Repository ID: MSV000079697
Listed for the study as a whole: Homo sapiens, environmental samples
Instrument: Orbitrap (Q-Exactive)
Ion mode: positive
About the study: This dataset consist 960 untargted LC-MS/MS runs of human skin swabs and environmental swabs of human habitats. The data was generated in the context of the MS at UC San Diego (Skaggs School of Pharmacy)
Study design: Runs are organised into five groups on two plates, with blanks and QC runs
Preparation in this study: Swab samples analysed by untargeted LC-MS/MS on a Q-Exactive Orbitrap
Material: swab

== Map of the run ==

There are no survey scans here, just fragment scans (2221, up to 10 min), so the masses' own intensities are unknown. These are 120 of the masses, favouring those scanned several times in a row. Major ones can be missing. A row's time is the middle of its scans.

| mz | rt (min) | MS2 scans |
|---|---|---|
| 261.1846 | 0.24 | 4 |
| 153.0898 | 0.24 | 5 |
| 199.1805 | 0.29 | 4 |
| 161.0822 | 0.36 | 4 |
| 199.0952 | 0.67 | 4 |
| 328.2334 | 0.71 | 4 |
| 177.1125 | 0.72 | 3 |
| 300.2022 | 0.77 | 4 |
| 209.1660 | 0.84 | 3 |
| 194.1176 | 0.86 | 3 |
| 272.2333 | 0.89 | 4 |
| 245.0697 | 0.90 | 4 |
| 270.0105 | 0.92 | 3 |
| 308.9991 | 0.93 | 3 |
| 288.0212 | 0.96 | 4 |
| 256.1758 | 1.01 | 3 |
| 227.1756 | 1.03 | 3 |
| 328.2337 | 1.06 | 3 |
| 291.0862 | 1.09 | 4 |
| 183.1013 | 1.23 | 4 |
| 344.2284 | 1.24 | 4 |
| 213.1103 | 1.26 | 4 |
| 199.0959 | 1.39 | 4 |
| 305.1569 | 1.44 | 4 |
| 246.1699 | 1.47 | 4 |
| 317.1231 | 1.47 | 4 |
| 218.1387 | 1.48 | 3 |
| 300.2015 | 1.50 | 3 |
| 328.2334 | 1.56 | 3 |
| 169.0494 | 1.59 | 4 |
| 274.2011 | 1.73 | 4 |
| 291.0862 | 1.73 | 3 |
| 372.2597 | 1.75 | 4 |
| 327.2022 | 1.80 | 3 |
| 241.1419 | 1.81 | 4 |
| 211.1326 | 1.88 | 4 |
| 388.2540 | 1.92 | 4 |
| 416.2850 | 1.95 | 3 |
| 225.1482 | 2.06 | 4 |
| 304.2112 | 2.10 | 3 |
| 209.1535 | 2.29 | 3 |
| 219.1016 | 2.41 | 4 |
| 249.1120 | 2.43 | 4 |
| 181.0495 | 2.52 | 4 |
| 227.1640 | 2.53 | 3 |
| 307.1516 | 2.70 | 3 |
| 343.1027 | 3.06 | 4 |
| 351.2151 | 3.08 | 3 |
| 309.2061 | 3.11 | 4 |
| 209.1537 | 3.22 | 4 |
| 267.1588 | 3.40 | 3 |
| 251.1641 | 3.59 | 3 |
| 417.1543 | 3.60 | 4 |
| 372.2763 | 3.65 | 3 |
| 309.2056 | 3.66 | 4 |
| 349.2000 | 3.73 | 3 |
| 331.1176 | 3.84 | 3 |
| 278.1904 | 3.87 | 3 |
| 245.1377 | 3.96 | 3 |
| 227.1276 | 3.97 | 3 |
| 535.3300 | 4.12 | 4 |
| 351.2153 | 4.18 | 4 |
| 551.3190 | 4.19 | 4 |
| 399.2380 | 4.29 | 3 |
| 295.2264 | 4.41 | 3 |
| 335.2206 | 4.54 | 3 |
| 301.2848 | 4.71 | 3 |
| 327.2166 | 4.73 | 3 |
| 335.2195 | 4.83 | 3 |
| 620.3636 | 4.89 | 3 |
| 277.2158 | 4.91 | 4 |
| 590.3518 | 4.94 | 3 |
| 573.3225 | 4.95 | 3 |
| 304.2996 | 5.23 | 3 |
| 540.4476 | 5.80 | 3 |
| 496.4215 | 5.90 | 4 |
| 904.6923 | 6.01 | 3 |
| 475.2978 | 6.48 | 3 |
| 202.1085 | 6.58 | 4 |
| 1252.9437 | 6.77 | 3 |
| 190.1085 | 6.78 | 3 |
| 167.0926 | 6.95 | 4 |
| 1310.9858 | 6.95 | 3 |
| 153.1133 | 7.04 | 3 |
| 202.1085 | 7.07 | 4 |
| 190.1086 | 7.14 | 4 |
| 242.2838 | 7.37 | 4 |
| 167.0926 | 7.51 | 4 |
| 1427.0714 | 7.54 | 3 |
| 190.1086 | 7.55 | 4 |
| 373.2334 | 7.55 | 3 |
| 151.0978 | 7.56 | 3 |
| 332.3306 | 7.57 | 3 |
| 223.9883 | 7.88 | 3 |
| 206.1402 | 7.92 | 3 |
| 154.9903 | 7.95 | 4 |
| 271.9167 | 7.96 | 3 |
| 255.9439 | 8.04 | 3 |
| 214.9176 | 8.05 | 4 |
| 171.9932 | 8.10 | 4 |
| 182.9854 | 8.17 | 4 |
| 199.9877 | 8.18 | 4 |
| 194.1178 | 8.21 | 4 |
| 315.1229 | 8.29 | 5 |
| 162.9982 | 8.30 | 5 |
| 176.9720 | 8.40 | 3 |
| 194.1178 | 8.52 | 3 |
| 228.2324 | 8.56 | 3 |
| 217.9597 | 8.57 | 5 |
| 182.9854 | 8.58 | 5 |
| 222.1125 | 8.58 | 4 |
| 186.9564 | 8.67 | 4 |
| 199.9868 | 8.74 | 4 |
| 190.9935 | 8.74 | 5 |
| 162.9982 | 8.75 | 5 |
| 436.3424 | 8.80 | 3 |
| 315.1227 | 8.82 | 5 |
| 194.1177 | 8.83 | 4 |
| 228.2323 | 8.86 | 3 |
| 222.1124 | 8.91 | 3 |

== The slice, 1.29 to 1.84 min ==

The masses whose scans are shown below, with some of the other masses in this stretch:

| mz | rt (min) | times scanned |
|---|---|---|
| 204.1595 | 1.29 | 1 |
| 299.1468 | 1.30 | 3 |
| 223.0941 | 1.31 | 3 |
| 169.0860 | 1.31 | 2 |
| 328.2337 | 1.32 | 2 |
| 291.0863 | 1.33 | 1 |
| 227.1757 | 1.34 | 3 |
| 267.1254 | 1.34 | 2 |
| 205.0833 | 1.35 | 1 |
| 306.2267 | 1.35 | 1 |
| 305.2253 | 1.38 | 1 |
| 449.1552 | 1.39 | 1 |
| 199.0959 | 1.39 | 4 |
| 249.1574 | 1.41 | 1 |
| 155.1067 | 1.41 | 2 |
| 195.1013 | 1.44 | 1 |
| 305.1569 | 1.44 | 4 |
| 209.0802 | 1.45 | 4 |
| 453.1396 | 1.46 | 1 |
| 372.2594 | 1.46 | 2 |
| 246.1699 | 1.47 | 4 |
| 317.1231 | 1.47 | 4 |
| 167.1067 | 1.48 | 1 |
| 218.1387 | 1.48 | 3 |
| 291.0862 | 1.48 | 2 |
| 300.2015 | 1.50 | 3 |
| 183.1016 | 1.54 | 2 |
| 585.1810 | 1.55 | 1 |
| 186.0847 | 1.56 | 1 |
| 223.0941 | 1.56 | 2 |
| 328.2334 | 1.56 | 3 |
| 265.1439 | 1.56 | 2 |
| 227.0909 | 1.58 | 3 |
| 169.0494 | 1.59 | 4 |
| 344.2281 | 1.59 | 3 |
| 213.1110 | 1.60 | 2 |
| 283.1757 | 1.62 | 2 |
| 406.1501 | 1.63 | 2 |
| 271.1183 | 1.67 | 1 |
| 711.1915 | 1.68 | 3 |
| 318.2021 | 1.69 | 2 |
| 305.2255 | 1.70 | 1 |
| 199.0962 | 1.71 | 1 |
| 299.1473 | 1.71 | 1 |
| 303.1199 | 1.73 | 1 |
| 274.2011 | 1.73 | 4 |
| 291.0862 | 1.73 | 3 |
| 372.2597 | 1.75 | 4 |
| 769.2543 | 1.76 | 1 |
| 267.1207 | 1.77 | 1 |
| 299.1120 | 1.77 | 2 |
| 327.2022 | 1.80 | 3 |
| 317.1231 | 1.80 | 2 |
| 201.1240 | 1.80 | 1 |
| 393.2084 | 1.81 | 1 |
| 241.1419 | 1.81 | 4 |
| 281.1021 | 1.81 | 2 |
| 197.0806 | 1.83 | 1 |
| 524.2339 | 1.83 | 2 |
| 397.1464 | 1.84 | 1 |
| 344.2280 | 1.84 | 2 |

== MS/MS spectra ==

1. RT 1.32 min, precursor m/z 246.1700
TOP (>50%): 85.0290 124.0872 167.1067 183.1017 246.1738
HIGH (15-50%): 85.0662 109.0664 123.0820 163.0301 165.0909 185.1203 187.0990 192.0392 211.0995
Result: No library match. Formula: undetermined. Low-mass fragments fit 124.0872 C6H10N3+, 85.0290 C4H5O2+.

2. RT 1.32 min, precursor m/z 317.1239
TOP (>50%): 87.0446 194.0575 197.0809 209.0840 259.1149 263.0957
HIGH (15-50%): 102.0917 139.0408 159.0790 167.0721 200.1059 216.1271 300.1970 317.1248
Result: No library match. Formula: undetermined. Low-mass fragments fit 102.0917 C5H12NO+, 87.0446 C4H7O2+.

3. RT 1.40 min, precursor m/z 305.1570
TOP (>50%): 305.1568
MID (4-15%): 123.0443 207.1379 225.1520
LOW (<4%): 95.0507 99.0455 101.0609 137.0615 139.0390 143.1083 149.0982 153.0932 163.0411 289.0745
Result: Ion formula probably C12H26NaO7+. A better scan would help confirm this.

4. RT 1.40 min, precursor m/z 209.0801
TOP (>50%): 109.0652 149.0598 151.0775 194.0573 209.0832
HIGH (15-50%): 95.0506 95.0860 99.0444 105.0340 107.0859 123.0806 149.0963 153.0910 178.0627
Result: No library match. Formula: undetermined. Neutral losses: C2H4O2 to 149.0598. Low-mass fragments fit 149.0963 C10H13O+, 109.0652 C7H9O+, 107.0859 C8H11+, 99.0444 C5H7O2+, 95.0860 C7H11+.

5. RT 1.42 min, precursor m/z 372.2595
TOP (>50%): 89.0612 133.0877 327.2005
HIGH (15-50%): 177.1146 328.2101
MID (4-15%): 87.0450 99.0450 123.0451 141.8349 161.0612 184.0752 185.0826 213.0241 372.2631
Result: The ion is C16H38NO8+. A better scan would help confirm this.

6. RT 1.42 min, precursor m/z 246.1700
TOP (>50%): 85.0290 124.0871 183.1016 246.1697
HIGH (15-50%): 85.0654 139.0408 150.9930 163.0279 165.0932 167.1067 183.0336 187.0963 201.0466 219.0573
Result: Ion formula probably C12H24NO4+.

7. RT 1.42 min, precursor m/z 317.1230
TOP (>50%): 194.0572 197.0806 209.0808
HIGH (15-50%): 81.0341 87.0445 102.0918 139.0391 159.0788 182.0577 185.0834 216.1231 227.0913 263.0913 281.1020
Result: Ion C14H21O8+, likely [M+H]+ of C14H20O8; structure open. Estimated probability 0.83.
Assigned peaks:
  281.1020 = C14H17O6+
  263.0913 = C14H15O5+
  227.0913 = C11H15O5+
  209.0808 = C11H13O4+
  197.0806 = C10H13O4+
  194.0572 = C10H10O4+•
  182.0577 = C9H10O4+•
  139.0391 = C7H7O3+
  87.0445 = C4H7O2+
  81.0341 = C5H5O+

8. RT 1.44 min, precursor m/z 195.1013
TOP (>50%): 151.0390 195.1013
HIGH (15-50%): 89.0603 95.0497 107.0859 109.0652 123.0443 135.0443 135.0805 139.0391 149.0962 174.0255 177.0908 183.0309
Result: Ion C11H15O3+, likely [M+H]+ of C11H14O3; structure open. Estimated probability 0.87.
Assigned peaks:
  195.1013 = C11H15O3+ precursor
  177.0908 = C11H13O2+
  151.0390 = C8H7O3+
  149.0962 = C10H13O+
  139.0391 = C7H7O3+
  135.0443 = C8H7O2+
  123.0443 = C7H7O2+
  109.0652 = C7H9O+
  107.0859 = C8H11+
  95.0497 = C6H7O+

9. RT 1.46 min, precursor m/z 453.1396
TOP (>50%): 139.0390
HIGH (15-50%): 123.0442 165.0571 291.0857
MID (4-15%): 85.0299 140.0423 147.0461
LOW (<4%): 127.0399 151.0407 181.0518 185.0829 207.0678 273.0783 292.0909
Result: [M+H]+ of C21H24O11; a weak lead is Catechin 7-O-glucopyranoside, OCC1OC(Oc2cc(O)c3c(c2)OC(c2ccc(O)c(O)c2)C(O)C3)C(O)C(O)C1O or something close to it. Estimated probability 0.50. Class: Flavonoids.
Assigned peaks:
  291.0857 = C15H15O6+
  139.0390 = C7H7O3+
  123.0442 = C7H7O2+

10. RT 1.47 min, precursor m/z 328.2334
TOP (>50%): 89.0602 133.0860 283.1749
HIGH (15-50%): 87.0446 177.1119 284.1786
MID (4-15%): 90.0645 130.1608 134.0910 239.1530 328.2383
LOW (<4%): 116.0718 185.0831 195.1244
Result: [M+NH4]+ of C14H30O7; best candidate, uncertain: CCOCCOCCOCCOCCOCCOCCO. Estimated probability 0.60. Class: Organooxygen compounds.
Assigned peaks:
  283.1749 = C12H27O7+
  177.1119 = C8H17O4+
  133.0860 = C6H13O3+
  89.0602 = C4H9O2+
  87.0446 = C4H7O2+
Candidates for C14H30O7 [M+NH4]+, with the chance of each:
  CCOCCOCCOCCOCCOCCOCCO 0.60
  something else 0.40

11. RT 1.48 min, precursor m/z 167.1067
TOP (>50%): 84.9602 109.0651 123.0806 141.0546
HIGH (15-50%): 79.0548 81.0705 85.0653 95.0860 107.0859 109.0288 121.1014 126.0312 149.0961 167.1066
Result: Ion C10H15O2+, likely [M+H]+ of C10H14O2; structure open. Estimated probability 0.86.
Assigned peaks:
  167.1066 = C10H15O2+ precursor
  149.0961 = C10H13O+
  121.1014 = C9H13+
  109.0651 = C7H9O+
  109.0288 = C6H5O2+
  107.0859 = C8H11+
  95.0860 = C7H11+
  85.0653 = C5H9O+
  81.0705 = C6H9+
  79.0548 = C6H7+

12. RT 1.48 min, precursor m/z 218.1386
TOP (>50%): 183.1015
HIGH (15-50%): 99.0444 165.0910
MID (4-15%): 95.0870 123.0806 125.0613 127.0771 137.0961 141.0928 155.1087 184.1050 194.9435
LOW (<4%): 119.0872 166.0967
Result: Ion C10H20NO4+, likely [M+NH4]+ of C10H16O4; structure open. A better scan would help confirm this. Estimated probability 0.92.
Assigned peaks:
  183.1015 = C10H15O3+
  165.0910 = C10H13O2+
  137.0961 = C9H13O+
  99.0444 = C5H7O2+
Candidates for C10H16O4 [M+NH4]+, with the chance of each:
  6,9-dioxo-decanoic acid, CC(=O)CCC(=O)CCCCC(=O)O 0.21
  something else 0.79

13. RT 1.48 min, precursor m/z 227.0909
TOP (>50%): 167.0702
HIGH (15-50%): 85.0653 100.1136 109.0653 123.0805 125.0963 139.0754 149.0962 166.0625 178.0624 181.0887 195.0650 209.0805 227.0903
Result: Ion C11H15O5+, likely [M+H]+ of C11H14O5; structure open. Estimated probability 0.80.
Assigned peaks:
  227.0903 = C11H15O5+ precursor
  209.0805 = C11H13O4+
  195.0650 = C10H11O4+
  178.0624 = C10H10O3+•
  167.0702 = C9H11O3+
  166.0625 = C9H10O3+•
  149.0962 = C10H13O+
  139.0754 = C8H11O2+
  109.0653 = C7H9O+
  85.0653 = C5H9O+

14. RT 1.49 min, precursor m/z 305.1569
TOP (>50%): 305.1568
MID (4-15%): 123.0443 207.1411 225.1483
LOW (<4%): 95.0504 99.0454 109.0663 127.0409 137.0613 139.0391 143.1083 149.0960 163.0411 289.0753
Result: Ion formula probably C12H26NaO7+. A better scan would help confirm this.

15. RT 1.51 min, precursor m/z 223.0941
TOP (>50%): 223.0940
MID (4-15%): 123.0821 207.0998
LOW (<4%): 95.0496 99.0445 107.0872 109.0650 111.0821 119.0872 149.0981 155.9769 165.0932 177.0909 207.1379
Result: Comes out with scan 12, and together they fit one molecule, C10H16O4, as [M+NH4]+ there and [M+Na]+ here. So this ion is probably C10H16NaO4+.

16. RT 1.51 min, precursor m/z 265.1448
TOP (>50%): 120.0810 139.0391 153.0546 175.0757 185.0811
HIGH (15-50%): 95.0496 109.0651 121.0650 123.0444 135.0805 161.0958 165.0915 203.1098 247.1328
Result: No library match. Formula: undetermined. Low-mass fragments fit 139.0391 C7H7O3+, 123.0444 C7H7O2+, 121.0650 C8H9O+, 120.0810 C8H10N+, 109.0651 C7H9O+, 95.0496 C6H7O+. Commonly read as 120.0810 (phenylalanine immonium), though other structures fit.

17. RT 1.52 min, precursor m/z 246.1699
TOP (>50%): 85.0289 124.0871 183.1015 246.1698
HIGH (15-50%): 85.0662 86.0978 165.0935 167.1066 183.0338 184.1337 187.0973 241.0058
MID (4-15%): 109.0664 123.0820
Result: Ion formula probably C12H24NO4+.

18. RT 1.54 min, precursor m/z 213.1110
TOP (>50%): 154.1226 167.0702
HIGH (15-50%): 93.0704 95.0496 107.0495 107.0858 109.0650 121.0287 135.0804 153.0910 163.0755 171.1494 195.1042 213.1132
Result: Ion C11H17O4+, likely [M+H]+ of C11H16O4; structure open. A better scan would help confirm this. Estimated probability 0.78.
Assigned peaks:
  213.1132 = C11H17O4+ precursor
  167.0702 = C9H11O3+
  163.0755 = C10H11O2+
  153.0910 = C9H13O2+
  109.0650 = C7H9O+
  107.0858 = C8H11+
  107.0495 = C7H7O+
  95.0496 = C6H7O+
  93.0704 = C7H9+
Candidates for C11H16O4 [M+H]+, with the chance of each:
  4-(3-hydroxypropyl)-2,6-dimethoxyphenol, COc1cc(CCCO)cc(OC)c1O 0.27
  something else 0.73

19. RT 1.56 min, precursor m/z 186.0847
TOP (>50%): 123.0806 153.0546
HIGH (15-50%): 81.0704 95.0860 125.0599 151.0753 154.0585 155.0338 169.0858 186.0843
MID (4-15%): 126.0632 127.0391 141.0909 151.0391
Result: [M+H]+ of C9H12O4; a weak lead is 3,4,5-Trimethoxyphenol, COc1cc(O)cc(OC)c1OC or something close to it. What was isolated is the M+1 isotope of that ion. Estimated probability 0.62.

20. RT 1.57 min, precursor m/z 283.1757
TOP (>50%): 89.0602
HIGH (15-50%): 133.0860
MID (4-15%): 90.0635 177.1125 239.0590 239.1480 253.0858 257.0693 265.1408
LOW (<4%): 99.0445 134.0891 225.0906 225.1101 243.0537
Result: Likely Hexaethylene glycol, OCCOCCOCCOCCOCCOCCO (C12H26O7, [M+H]+). Estimated probability 0.86. Class: Organooxygen compounds.
Assigned peaks:
  177.1125 = C8H17O4+ (*CCOCCOCCOCCO)
  133.0860 = C6H13O3+ (*CCOCCOCCO)
  89.0602 = C4H9O2+ (*CCOCCO)
Candidates for C12H26O7 [M+H]+, with the chance of each:
  Hexaethylene glycol, OCCOCCOCCOCCOCCOCCO 0.86
  something else 0.14

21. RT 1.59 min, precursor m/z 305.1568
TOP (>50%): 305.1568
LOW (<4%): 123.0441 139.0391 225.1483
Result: [M+Na]+ of C12H26O7; best candidate, uncertain: Hexaethylene glycol, OCCOCCOCCOCCOCCOCCO. A better scan would help confirm this. Estimated probability 0.69.
Assigned peaks:
  305.1568 = C12H26NaO7+ precursor
  139.0391 = C7H7O3+
  123.0441 = C7H7O2+
Candidates for C12H26O7 [M+Na]+, with the chance of each:
  Hexaethylene glycol, OCCOCCOCCOCCOCCOCCO 0.69
  something else 0.31

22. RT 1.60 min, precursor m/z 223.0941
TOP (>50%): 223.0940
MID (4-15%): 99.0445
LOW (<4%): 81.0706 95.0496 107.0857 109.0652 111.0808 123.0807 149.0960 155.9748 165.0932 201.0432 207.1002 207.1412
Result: Elutes with scan 12, and together they fit one molecule, C10H16O4, as [M+NH4]+ there and [M+Na]+ here. So this ion is probably C10H16NaO4+.

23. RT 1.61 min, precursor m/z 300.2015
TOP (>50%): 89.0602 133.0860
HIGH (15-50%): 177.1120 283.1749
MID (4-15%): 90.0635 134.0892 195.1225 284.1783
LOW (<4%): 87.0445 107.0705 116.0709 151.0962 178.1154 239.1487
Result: Appears at about the same time as scan 21, and the two masses fit one molecule, C12H26O7, as [M+Na]+ there and [M+NH4]+ here. [M+NH4]+ of C12H26O7: Hexaethylene glycol, OCCOCCOCCOCCOCCOCCO. Estimated probability 0.94.
Assigned peaks:
  283.1749 = C12H27O7+
  195.1225 = C8H19O5+ (*OCCOCCOCCOCCO)
  133.0860 = C6H13O3+ (*CCOCCOCCO)
  89.0602 = C4H9O2+ (*CCOCCO)
Candidates for C12H26O7 [M+NH4]+, with the chance of each:
  Hexaethylene glycol, OCCOCCOCCOCCOCCOCCO 0.94
  something else 0.06

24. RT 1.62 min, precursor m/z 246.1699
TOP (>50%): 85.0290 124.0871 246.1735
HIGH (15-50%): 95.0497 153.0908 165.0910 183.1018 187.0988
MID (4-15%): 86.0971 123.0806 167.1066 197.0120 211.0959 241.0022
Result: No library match. Formula: undetermined. Low-mass fragments fit 124.0871 C6H10N3+, 86.0971 C5H12N+, 85.0290 C4H5O2+.

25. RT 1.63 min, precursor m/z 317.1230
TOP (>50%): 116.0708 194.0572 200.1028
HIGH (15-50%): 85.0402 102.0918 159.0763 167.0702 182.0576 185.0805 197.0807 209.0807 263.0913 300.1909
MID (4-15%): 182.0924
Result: Ion C14H21O8+, likely [M+H]+ of C14H20O8; structure open.

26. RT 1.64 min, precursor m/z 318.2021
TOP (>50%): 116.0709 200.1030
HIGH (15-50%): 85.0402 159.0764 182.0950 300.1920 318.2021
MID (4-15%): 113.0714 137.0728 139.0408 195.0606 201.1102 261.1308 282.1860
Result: Ion formula probably C14H28N3O5+. Estimated probability 0.61.
Assigned peaks:
  318.2021 = C14H28N3O5+ precursor
  300.1920 = C14H26N3O4+
  200.1030 = C8H14N3O3+
  182.0950 = C10H14O3+•
  159.0764 = C6H11N2O3+
  116.0709 = C5H10NO2+
  113.0714 = C5H9N2O+
  85.0402 = C3H5N2O+

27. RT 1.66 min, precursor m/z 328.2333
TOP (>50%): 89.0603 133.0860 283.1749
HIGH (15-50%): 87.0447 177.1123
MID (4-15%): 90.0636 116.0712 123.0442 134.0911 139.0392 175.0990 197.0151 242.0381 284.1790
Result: Ion C14H34NO7+, likely [M+NH4]+ of C14H30O7; structure open. Estimated probability 0.75. Class: Organooxygen compounds.
Assigned peaks:
  283.1749 = C12H27O7+
  177.1123 = C8H17O4+
  139.0392 = C7H7O3+
  133.0860 = C6H13O3+
  123.0442 = C7H7O2+
  89.0603 = C4H9O2+
  87.0447 = C4H7O2+

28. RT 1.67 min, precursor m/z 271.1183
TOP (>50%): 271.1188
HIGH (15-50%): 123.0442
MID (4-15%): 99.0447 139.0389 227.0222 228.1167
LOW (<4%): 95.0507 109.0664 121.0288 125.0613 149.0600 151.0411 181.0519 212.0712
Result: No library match. Formula: undetermined. Neutral losses: C6H10O4 to 125.0613, C6H10O5 to 109.0664. Low-mass fragments fit 123.0442 C7H7O2+, 99.0447 C5H7O2+.

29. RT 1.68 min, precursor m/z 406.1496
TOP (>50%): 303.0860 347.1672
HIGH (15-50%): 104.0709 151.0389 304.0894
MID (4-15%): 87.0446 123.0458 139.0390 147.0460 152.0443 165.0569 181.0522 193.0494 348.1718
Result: Ion C20H24NO8+, likely [M+H]+ of C20H23NO8; structure open. Estimated probability 0.75.
Assigned peaks:
  303.0860 = C16H15O6+
  193.0494 = C10H9O4+
  151.0389 = C8H7O3+
  139.0390 = C7H7O3+
  104.0709 = C4H10NO2+
  87.0446 = C4H7O2+
Candidates for C20H23NO8 [M+H]+, with the chance of each:
  O=C(O)CCCNCc1c(O)cc(O)c2c1OC(c1ccc(O)c(O)c1)C(O)C2 (in silico) 0.14
  something else 0.86

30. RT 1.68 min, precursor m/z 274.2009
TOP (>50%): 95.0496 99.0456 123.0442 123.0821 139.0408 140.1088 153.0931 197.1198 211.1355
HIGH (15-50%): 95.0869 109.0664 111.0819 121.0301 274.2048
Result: Ion formula probably C14H28NO4+. A better scan would help confirm this. Some main peaks are unassigned, so the spectrum may be mixed.

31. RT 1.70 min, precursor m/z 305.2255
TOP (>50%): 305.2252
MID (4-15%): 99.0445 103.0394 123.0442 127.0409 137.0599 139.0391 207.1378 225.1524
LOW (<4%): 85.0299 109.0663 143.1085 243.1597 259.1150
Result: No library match. Formula: undetermined. Low-mass fragments fit 103.0394 C4H7O3+, 99.0445 C5H7O2+.

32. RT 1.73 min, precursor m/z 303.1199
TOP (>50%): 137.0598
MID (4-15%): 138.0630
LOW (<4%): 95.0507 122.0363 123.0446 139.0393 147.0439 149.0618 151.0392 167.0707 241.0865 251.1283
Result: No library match. Candidate ion formulas, none certain: C15H20NaO5+, score 0.09.

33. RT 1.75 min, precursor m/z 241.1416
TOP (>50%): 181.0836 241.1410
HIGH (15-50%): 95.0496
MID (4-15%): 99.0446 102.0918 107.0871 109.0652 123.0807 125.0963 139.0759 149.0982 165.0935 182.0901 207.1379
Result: Ion formula probably C11H22NaO4+. Estimated probability 0.59.
Assigned peaks:
  241.1410 = C11H22NaO4+ precursor
  181.0836 = C8H14NaO3+
  139.0759 = C8H11O2+
  109.0652 = C7H9O+
  99.0446 = C5H7O2+
  95.0496 = C6H7O+

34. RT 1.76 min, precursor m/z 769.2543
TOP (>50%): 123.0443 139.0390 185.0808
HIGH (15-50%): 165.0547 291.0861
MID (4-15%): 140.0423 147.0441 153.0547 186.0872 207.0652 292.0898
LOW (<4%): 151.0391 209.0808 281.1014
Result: Ion formula probably C35H45O19+. Estimated probability 0.67.
Assigned peaks:
  291.0861 = C15H15O6+
  207.0652 = C11H11O4+
  185.0808 = C9H13O4+
  165.0547 = C9H9O3+
  153.0547 = C8H9O3+
  147.0441 = C9H7O2+
  139.0390 = C7H7O3+
  123.0443 = C7H7O2+

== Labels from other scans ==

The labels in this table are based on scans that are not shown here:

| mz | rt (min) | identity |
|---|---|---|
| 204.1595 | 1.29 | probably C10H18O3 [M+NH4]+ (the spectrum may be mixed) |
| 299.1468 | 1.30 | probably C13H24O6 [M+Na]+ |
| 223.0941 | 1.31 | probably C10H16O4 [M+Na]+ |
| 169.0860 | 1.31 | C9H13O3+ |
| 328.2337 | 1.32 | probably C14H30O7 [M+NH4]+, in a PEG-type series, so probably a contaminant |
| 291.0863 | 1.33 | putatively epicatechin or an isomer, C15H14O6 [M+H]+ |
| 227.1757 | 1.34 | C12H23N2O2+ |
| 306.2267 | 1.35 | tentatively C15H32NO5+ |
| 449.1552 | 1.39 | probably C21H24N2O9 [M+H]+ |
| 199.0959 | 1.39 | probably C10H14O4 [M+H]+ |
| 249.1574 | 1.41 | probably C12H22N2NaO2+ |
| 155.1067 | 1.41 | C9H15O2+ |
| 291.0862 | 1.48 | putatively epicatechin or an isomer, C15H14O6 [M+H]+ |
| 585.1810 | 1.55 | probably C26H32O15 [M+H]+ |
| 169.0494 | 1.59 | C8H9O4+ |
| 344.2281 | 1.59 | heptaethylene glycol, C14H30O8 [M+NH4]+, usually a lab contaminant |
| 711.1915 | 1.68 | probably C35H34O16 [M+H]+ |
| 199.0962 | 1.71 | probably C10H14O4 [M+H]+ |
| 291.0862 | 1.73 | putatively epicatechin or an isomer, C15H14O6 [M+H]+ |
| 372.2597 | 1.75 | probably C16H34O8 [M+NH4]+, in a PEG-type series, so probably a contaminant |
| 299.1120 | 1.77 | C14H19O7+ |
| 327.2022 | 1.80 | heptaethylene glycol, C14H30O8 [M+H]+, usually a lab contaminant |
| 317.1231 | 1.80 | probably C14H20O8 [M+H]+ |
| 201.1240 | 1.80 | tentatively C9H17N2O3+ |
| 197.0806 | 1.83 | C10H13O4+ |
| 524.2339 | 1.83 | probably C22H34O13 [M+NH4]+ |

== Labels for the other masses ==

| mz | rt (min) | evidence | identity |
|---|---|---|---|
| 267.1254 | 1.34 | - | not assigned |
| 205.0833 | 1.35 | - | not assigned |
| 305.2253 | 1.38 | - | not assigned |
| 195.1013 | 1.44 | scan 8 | probably C11H14O3 [M+H]+ |
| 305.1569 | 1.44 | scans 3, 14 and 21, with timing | probably [M+Na]+ of the molecule that gives 300.2015 (Hexaethylene glycol), usually a lab contaminant |
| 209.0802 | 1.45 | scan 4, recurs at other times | not assigned (perhaps background, or a peak's tail) |
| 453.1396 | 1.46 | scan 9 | tentatively Catechin 7-O-glucopyranoside or an isomer, C21H24O11 [M+H]+ |
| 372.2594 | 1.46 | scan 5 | probably C16H38NO8+, in a PEG-type series, so probably a contaminant |
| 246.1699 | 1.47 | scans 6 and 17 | tentatively C12H24NO4+ |
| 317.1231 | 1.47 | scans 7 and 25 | probably C14H20O8 [M+H]+ |
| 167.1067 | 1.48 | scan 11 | probably C10H14O2 [M+H]+ |
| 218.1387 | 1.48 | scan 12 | probably C10H16O4 [M+NH4]+ |
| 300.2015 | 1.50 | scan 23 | Hexaethylene glycol, C12H26O7 [M+NH4]+, usually a lab contaminant |
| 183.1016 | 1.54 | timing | probably [M+H-H2O]+ of the molecule that gives 218.1387 (C10H16O4) |
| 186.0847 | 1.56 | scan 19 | perhaps an isotope peak of C9H13O4+ |
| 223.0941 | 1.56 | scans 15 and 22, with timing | probably [M+Na]+ of the molecule that gives 218.1387 (C10H16O4) |
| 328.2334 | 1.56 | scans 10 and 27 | tentatively CCOCCOCCOCCOCCOCCOCCO, C14H30O7 [M+NH4]+, usually a lab contaminant |
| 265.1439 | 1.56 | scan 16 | not assigned |
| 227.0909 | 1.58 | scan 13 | probably C11H14O5 [M+H]+ |
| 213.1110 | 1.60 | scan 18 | probably C11H16O4 [M+H]+ |
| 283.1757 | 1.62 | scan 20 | likely Hexaethylene glycol, C12H26O7 [M+H]+, usually a lab contaminant |
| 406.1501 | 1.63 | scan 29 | probably C20H23NO8 [M+H]+ |
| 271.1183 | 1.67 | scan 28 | not assigned |
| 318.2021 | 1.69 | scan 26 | tentatively C14H28N3O5+ |
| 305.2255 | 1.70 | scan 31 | not assigned |
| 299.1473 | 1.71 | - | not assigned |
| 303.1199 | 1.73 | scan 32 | not assigned |
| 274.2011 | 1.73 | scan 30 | tentatively C14H28NO4+ (the spectrum may be mixed) |
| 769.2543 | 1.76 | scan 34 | tentatively C35H45O19+ |
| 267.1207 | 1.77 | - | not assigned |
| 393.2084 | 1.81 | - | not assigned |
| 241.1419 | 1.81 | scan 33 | tentatively C11H22NaO4+ |
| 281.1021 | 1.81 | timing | probably [M+H-2H2O]+ of the molecule that gives 317.1231 (C14H20O8) |
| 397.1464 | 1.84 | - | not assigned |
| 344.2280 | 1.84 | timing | probably [M+NH4]+ of the molecule that gives 327.2022 (heptaethylene glycol), usually a lab contaminant |

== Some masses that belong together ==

- At 1.48 min, 3 masses probably come from one molecule, C10H16O4: 218.1387 [M+NH4]+, 223.0941 [M+Na]+ and 183.1016 [M+H-H2O]+.
- At 1.50 min, 2 masses probably come from one molecule, Hexaethylene glycol (C12H26O7), usually a lab contaminant: 300.2015 [M+NH4]+ and 305.1569 [M+Na]+.
- At 1.80 min, 2 masses probably come from one molecule, heptaethylene glycol (C14H30O8), usually a lab contaminant: 327.2022 [M+H]+ and 344.2280 [M+NH4]+.
- At 1.80 min, 2 masses probably come from one molecule, C14H20O8: 317.1231 [M+H]+ and 281.1021 [M+H-2H2O]+.